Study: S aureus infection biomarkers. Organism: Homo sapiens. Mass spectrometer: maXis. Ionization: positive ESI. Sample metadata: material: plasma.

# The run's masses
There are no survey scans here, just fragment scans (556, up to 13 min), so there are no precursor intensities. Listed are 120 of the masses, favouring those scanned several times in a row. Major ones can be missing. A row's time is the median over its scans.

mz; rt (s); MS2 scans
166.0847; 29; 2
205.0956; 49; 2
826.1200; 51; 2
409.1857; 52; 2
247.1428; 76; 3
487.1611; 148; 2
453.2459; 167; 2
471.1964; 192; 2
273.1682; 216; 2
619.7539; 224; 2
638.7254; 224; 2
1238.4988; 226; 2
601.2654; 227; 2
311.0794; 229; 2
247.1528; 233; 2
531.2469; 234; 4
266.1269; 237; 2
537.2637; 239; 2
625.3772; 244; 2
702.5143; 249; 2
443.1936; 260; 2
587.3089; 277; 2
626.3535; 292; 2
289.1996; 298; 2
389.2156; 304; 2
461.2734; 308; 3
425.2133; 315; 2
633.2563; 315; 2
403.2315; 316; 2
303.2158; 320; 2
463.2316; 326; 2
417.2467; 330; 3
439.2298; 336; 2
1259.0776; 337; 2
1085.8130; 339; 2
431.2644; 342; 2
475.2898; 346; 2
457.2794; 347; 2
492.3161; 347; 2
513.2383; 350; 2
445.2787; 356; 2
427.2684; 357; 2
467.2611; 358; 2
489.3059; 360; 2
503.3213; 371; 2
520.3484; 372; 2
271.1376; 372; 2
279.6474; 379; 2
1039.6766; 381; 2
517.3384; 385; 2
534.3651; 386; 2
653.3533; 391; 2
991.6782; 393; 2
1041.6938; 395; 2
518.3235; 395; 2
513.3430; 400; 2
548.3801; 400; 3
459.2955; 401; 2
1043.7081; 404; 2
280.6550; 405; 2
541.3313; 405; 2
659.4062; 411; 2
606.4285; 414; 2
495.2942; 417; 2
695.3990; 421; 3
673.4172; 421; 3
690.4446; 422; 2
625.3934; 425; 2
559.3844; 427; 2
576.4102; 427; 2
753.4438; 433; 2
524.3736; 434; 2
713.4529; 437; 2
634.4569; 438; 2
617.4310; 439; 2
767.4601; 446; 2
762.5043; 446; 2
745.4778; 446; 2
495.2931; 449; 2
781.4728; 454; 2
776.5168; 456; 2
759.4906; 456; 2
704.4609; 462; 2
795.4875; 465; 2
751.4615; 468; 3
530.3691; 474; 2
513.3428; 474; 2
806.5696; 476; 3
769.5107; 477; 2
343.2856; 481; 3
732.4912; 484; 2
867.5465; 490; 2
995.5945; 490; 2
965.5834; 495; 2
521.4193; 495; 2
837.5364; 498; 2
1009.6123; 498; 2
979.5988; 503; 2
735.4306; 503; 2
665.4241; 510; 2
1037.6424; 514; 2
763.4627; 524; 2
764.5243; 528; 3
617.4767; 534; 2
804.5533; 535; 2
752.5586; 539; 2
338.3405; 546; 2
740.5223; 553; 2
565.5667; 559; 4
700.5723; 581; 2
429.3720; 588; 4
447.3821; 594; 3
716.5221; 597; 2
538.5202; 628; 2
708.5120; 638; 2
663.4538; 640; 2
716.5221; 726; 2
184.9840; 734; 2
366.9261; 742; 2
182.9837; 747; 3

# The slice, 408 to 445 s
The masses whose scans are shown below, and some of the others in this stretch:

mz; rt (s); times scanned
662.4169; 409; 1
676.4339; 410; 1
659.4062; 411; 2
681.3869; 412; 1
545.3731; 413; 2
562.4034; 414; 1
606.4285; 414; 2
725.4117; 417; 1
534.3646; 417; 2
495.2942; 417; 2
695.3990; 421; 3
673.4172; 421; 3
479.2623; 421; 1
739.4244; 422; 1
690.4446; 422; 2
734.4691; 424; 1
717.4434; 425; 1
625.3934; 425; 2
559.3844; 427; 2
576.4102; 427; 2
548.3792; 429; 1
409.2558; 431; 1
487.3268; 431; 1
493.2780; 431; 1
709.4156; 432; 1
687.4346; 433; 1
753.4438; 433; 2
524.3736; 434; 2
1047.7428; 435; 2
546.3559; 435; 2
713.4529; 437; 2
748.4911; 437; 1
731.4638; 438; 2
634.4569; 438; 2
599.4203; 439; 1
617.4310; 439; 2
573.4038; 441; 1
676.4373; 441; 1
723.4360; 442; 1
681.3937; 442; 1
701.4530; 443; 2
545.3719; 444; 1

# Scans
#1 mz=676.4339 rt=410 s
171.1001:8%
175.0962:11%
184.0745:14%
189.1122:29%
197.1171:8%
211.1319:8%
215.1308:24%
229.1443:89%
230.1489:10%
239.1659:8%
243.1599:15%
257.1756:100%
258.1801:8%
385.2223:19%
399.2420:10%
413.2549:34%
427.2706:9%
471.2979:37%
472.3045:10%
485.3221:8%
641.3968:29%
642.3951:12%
Mass differences fit H2O + NH3 to 641.3968. Candidate ion formulas, none certain: C38H63NO7P+ 0.09.

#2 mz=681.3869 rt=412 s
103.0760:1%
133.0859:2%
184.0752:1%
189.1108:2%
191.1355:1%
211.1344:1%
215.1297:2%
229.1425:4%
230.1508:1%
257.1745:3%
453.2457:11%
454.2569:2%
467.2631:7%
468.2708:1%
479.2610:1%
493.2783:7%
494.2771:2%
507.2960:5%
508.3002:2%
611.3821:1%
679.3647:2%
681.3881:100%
No confident match or formula.

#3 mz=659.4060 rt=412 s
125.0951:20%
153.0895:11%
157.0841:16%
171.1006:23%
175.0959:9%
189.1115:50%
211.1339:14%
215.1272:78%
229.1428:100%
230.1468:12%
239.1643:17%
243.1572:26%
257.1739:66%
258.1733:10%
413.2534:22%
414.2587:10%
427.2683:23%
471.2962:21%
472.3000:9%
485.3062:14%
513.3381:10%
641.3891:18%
Mass differences fit H2O to 641.3891. Candidate ion formulas, none certain: C40H55N2O6+ 0.14.

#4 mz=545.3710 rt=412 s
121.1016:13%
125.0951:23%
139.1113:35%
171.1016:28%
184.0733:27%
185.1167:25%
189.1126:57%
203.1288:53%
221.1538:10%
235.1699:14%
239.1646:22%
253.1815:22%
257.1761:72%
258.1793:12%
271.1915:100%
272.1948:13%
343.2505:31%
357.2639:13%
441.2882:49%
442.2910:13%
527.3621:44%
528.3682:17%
Best ion formula, uncertain: C29H53O9+.

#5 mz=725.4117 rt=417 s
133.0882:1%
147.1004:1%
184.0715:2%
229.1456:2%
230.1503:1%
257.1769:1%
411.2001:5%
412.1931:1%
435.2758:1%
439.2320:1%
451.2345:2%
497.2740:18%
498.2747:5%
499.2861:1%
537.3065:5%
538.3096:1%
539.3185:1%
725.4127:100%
Not annotated.

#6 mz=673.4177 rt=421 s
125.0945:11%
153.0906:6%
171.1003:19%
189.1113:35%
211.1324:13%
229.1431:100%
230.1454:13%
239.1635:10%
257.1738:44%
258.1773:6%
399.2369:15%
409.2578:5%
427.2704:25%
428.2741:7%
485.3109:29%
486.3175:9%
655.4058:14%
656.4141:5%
Best ion formula, uncertain: C35H61O12+. Confidence 0.67.
Assigned peaks:
  655.4058: C35H59O11+ (H2O lost)
  485.3109: C26H45O8+
  427.2704: C23H39O7+
  409.2578: C23H37O6+
  399.2369: C21H35O7+
  257.1738: C14H25O4+
  239.1635: C14H23O3+
  229.1431: C12H21O4+
  211.1324: C12H19O3+
  189.1113: C9H17O4+
  171.1003: C9H15O3+
  153.0906: C9H13O2+
  125.0945: C8H13O+

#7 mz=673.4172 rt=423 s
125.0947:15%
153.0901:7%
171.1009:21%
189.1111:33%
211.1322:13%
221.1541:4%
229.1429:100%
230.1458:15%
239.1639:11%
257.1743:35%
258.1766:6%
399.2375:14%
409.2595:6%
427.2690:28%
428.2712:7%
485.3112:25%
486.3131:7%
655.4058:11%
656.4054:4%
Best ion formula, uncertain: C35H61O12+. Confidence 0.67.
Assigned peaks:
  655.4058: C35H59O11+ (H2O lost)
  485.3112: C26H45O8+
  427.2690: C23H39O7+
  409.2595: C23H37O6+
  399.2375: C21H35O7+
  257.1743: C14H25O4+
  239.1639: C14H23O3+
  229.1429: C12H21O4+
  221.1541: C14H21O2+
  211.1322: C12H19O3+
  189.1111: C9H17O4+
  171.1009: C9H15O3+
  153.0901: C9H13O2+
  125.0947: C8H13O+

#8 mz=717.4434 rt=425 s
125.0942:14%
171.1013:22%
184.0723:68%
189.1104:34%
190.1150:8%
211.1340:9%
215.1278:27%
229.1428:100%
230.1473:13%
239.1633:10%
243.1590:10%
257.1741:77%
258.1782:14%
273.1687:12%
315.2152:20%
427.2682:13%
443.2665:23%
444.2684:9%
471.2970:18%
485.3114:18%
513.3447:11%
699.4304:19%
Mass differences fit H2O to 699.4304. Candidate ion formulas, none certain: C38H61N4O9+ 0.11; C39H67NaO8P+ 0.08.

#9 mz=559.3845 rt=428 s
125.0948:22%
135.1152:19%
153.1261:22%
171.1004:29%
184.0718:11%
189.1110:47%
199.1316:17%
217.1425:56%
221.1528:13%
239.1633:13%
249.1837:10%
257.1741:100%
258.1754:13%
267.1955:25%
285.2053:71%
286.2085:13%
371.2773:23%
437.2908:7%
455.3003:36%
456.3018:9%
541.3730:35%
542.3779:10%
Best ion formula, uncertain: C30H55O9+. Confidence 0.65.
Assigned peaks:
  541.3730: C30H53O8+ (H2O lost)
  455.3003: C25H43O7+
  371.2773: C21H39O5+
  285.2053: C16H29O4+
  267.1955: C16H27O3+
  257.1741: C14H25O4+
  249.1837: C16H25O2+
  239.1633: C14H23O3+
  221.1528: C14H21O2+
  217.1425: C11H21O4+
  199.1316: C11H19O3+
  189.1110: C9H17O4+
  171.1004: C9H15O3+
  153.1261: C10H17O+
  135.1152: C10H15+
  125.0948: C8H13O+

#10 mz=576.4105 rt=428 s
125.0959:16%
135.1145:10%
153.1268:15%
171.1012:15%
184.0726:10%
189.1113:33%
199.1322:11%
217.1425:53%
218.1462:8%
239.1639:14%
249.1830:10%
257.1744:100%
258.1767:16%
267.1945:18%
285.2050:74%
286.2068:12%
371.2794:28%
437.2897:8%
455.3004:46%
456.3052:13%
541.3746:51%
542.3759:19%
Best ion formula, uncertain: C30H58NO9+. Confidence 0.69.
Assigned peaks:
  541.3746: C30H53O8+ (H2O + NH3 lost)
  371.2794: C21H39O5+
  285.2050: C16H29O4+
  267.1945: C16H27O3+
  257.1744: C14H25O4+
  249.1830: C16H25O2+
  239.1639: C14H23O3+
  217.1425: C11H21O4+
  199.1322: C11H19O3+
  189.1113: C9H17O4+
  171.1012: C9H15O3+
  153.1268: C10H17O+
  135.1145: C10H15+
  125.0959: C8H13O+

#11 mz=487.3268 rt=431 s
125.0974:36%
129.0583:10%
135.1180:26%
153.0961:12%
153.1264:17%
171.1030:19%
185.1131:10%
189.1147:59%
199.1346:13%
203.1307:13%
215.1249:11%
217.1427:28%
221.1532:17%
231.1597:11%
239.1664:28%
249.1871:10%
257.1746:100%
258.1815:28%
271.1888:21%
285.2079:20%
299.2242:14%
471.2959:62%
Best ion formula, uncertain: C26H47O8+. Another ion of the same compound would help confirm this. Confidence 0.79.
Assigned peaks:
  471.2959: C25H43O8+ (CH4 lost)
  271.1888: C15H27O4+
  257.1746: C14H25O4+
  231.1597: C12H23O4+
  221.1532: C14H21O2+
  217.1427: C11H21O4+
  215.1249: C11H19O4+
  153.1264: C10H17O+

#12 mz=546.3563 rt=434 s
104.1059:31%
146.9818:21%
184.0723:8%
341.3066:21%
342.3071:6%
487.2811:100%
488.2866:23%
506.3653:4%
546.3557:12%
A weak lead: LPC 18:0, C26H54NO7P, [M+Na]+. Confidence 0.59.
Assigned peaks:
  487.2811: C23H45NaO7P+ (C3H9N lost)
  104.1059: C5H14NO+

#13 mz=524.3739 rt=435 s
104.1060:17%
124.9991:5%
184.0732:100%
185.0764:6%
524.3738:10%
Appears at about the same time as scan 12, and the two masses fit one molecule, C26H54NO7P, as [M+Na]+ there and [M+H]+ here. So this ion is probably C26H55NO7P+.
Assigned peaks:
  124.9991: C2H6O4P+
  104.1060: C5H14NO+

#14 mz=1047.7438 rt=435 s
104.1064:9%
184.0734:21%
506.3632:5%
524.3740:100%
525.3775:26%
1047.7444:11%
Comes out with scan 12, and the two masses fit one molecule, C26H54NO7P, as [M+Na]+ there and [2M+H]+ here. The ion is then C52H109N2O14P2+.

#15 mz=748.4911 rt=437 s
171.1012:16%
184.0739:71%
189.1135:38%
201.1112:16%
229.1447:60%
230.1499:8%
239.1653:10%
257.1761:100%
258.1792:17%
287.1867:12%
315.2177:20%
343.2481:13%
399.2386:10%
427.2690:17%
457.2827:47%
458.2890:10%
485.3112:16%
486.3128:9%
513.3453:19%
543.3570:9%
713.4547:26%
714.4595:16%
phosphatidylcholine; PC 34:7; C42H70NO8P; [M+H]+.
Assigned peaks:
  713.4547: C42H66O7P+ (H2O + NH3 lost)
  457.2827: C28H42O3P+
  201.1112: C10H17O4+
  171.1012: C9H15O3+

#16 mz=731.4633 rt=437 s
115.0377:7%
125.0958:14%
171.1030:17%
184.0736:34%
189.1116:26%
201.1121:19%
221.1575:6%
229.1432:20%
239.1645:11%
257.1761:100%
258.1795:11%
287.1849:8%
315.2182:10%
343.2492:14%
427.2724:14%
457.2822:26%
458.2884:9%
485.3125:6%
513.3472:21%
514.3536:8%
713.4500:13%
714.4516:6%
Mass differences fit H2O to 713.4500. Candidate ion formulas, none certain: C44H63N2O7+ 0.15.

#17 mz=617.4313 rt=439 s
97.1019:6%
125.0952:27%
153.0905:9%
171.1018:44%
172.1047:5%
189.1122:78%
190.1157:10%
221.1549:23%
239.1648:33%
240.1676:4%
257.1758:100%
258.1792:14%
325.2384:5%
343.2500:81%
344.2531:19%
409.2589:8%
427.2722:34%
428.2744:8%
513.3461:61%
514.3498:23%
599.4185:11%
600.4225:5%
Likely formula C33H60O10 ([M+H]+, ion C33H61O10+).

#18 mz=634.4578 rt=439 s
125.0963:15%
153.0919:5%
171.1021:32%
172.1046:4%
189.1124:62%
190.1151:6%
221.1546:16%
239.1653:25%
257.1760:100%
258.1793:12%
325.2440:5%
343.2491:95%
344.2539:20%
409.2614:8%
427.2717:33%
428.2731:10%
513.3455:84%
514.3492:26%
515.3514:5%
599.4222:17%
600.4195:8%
Elutes with scan 17, and together they fit one molecule, C33H60O10, as [M+H]+ there and [M+NH4]+ here. That would make the ion C33H64NO10+.
Assigned peaks:
  189.1124: C9H17O4+
  125.0963: C8H13O+

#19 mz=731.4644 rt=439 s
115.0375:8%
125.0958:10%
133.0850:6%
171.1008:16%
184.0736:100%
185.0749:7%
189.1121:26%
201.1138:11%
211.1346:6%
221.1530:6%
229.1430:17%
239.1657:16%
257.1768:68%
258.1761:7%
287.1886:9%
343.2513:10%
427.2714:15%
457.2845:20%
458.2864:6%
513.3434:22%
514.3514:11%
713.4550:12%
Candidate ion formulas, none certain: C44H63N2O7+ 0.14; C37H67N2O12+ 0.13.

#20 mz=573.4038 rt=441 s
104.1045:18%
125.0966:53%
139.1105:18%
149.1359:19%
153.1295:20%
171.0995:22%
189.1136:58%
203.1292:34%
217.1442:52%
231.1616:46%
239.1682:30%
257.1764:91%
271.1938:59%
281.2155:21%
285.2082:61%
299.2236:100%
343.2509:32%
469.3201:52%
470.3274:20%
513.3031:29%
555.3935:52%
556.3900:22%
Mass differences fit H2O to 555.3935. Small ions: 104.1045 C5H14NO+. Possible markers: 104.1045 (choline).

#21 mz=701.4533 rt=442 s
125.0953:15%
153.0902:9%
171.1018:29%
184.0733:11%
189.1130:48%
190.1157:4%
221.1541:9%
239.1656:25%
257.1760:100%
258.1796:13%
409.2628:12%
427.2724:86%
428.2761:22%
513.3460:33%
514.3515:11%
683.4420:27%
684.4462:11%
Mass differences fit H2O to 683.4420. Candidate ion formulas, none certain: C43H61N2O6+ 0.21.

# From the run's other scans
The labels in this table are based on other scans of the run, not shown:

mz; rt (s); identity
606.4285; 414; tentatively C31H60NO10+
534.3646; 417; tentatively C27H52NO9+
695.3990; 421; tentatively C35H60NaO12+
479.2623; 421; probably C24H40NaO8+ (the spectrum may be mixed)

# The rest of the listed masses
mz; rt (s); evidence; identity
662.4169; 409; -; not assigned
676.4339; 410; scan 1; not assigned
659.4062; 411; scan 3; not assigned
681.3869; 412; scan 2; not assigned
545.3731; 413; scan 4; tentatively C29H53O9+
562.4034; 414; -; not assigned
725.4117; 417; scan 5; not assigned
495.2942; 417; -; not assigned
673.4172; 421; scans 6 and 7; tentatively C35H61O12+
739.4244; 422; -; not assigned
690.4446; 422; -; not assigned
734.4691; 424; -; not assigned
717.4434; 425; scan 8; not assigned
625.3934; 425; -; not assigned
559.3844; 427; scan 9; tentatively C30H55O9+
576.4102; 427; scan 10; tentatively C30H58NO9+
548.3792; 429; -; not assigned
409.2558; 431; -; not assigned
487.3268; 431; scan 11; tentatively C26H47O8+
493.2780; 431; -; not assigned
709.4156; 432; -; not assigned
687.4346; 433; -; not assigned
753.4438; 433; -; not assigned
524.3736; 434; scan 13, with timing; probably [M+H]+ of the molecule that gives 546.3559 (tentatively LPC 18:0)
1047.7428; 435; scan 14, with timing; probably [2M+H]+ of the molecule that gives 546.3559 (tentatively LPC 18:0)
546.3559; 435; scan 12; tentatively LPC 18:0, C26H54NO7P [M+Na]+
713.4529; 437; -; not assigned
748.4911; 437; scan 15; PC 34:7, C42H70NO8P [M+H]+
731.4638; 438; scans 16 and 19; not assigned
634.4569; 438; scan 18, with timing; probably [M+NH4]+ of the molecule that gives 617.4310 (C33H60O10)
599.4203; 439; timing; probably [M+H-H2O]+ of the molecule that gives 617.4310 (C33H60O10)
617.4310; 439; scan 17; probably C33H60O10 [M+H]+
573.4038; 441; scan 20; not assigned
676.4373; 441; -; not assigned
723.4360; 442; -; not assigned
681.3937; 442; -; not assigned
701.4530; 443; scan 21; not assigned
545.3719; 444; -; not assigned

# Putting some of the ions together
- At 435 s, 3 masses probably come from one molecule, tentatively LPC 18:0 (C26H54NO7P): 546.3559 [M+Na]+, 524.3736 [M+H]+ and 1047.7428 [2M+H]+.
- At 439 s, 3 masses probably come from one molecule, C33H60O10: 617.4310 [M+H]+, 634.4569 [M+NH4]+ and 599.4203 [M+H-H2O]+.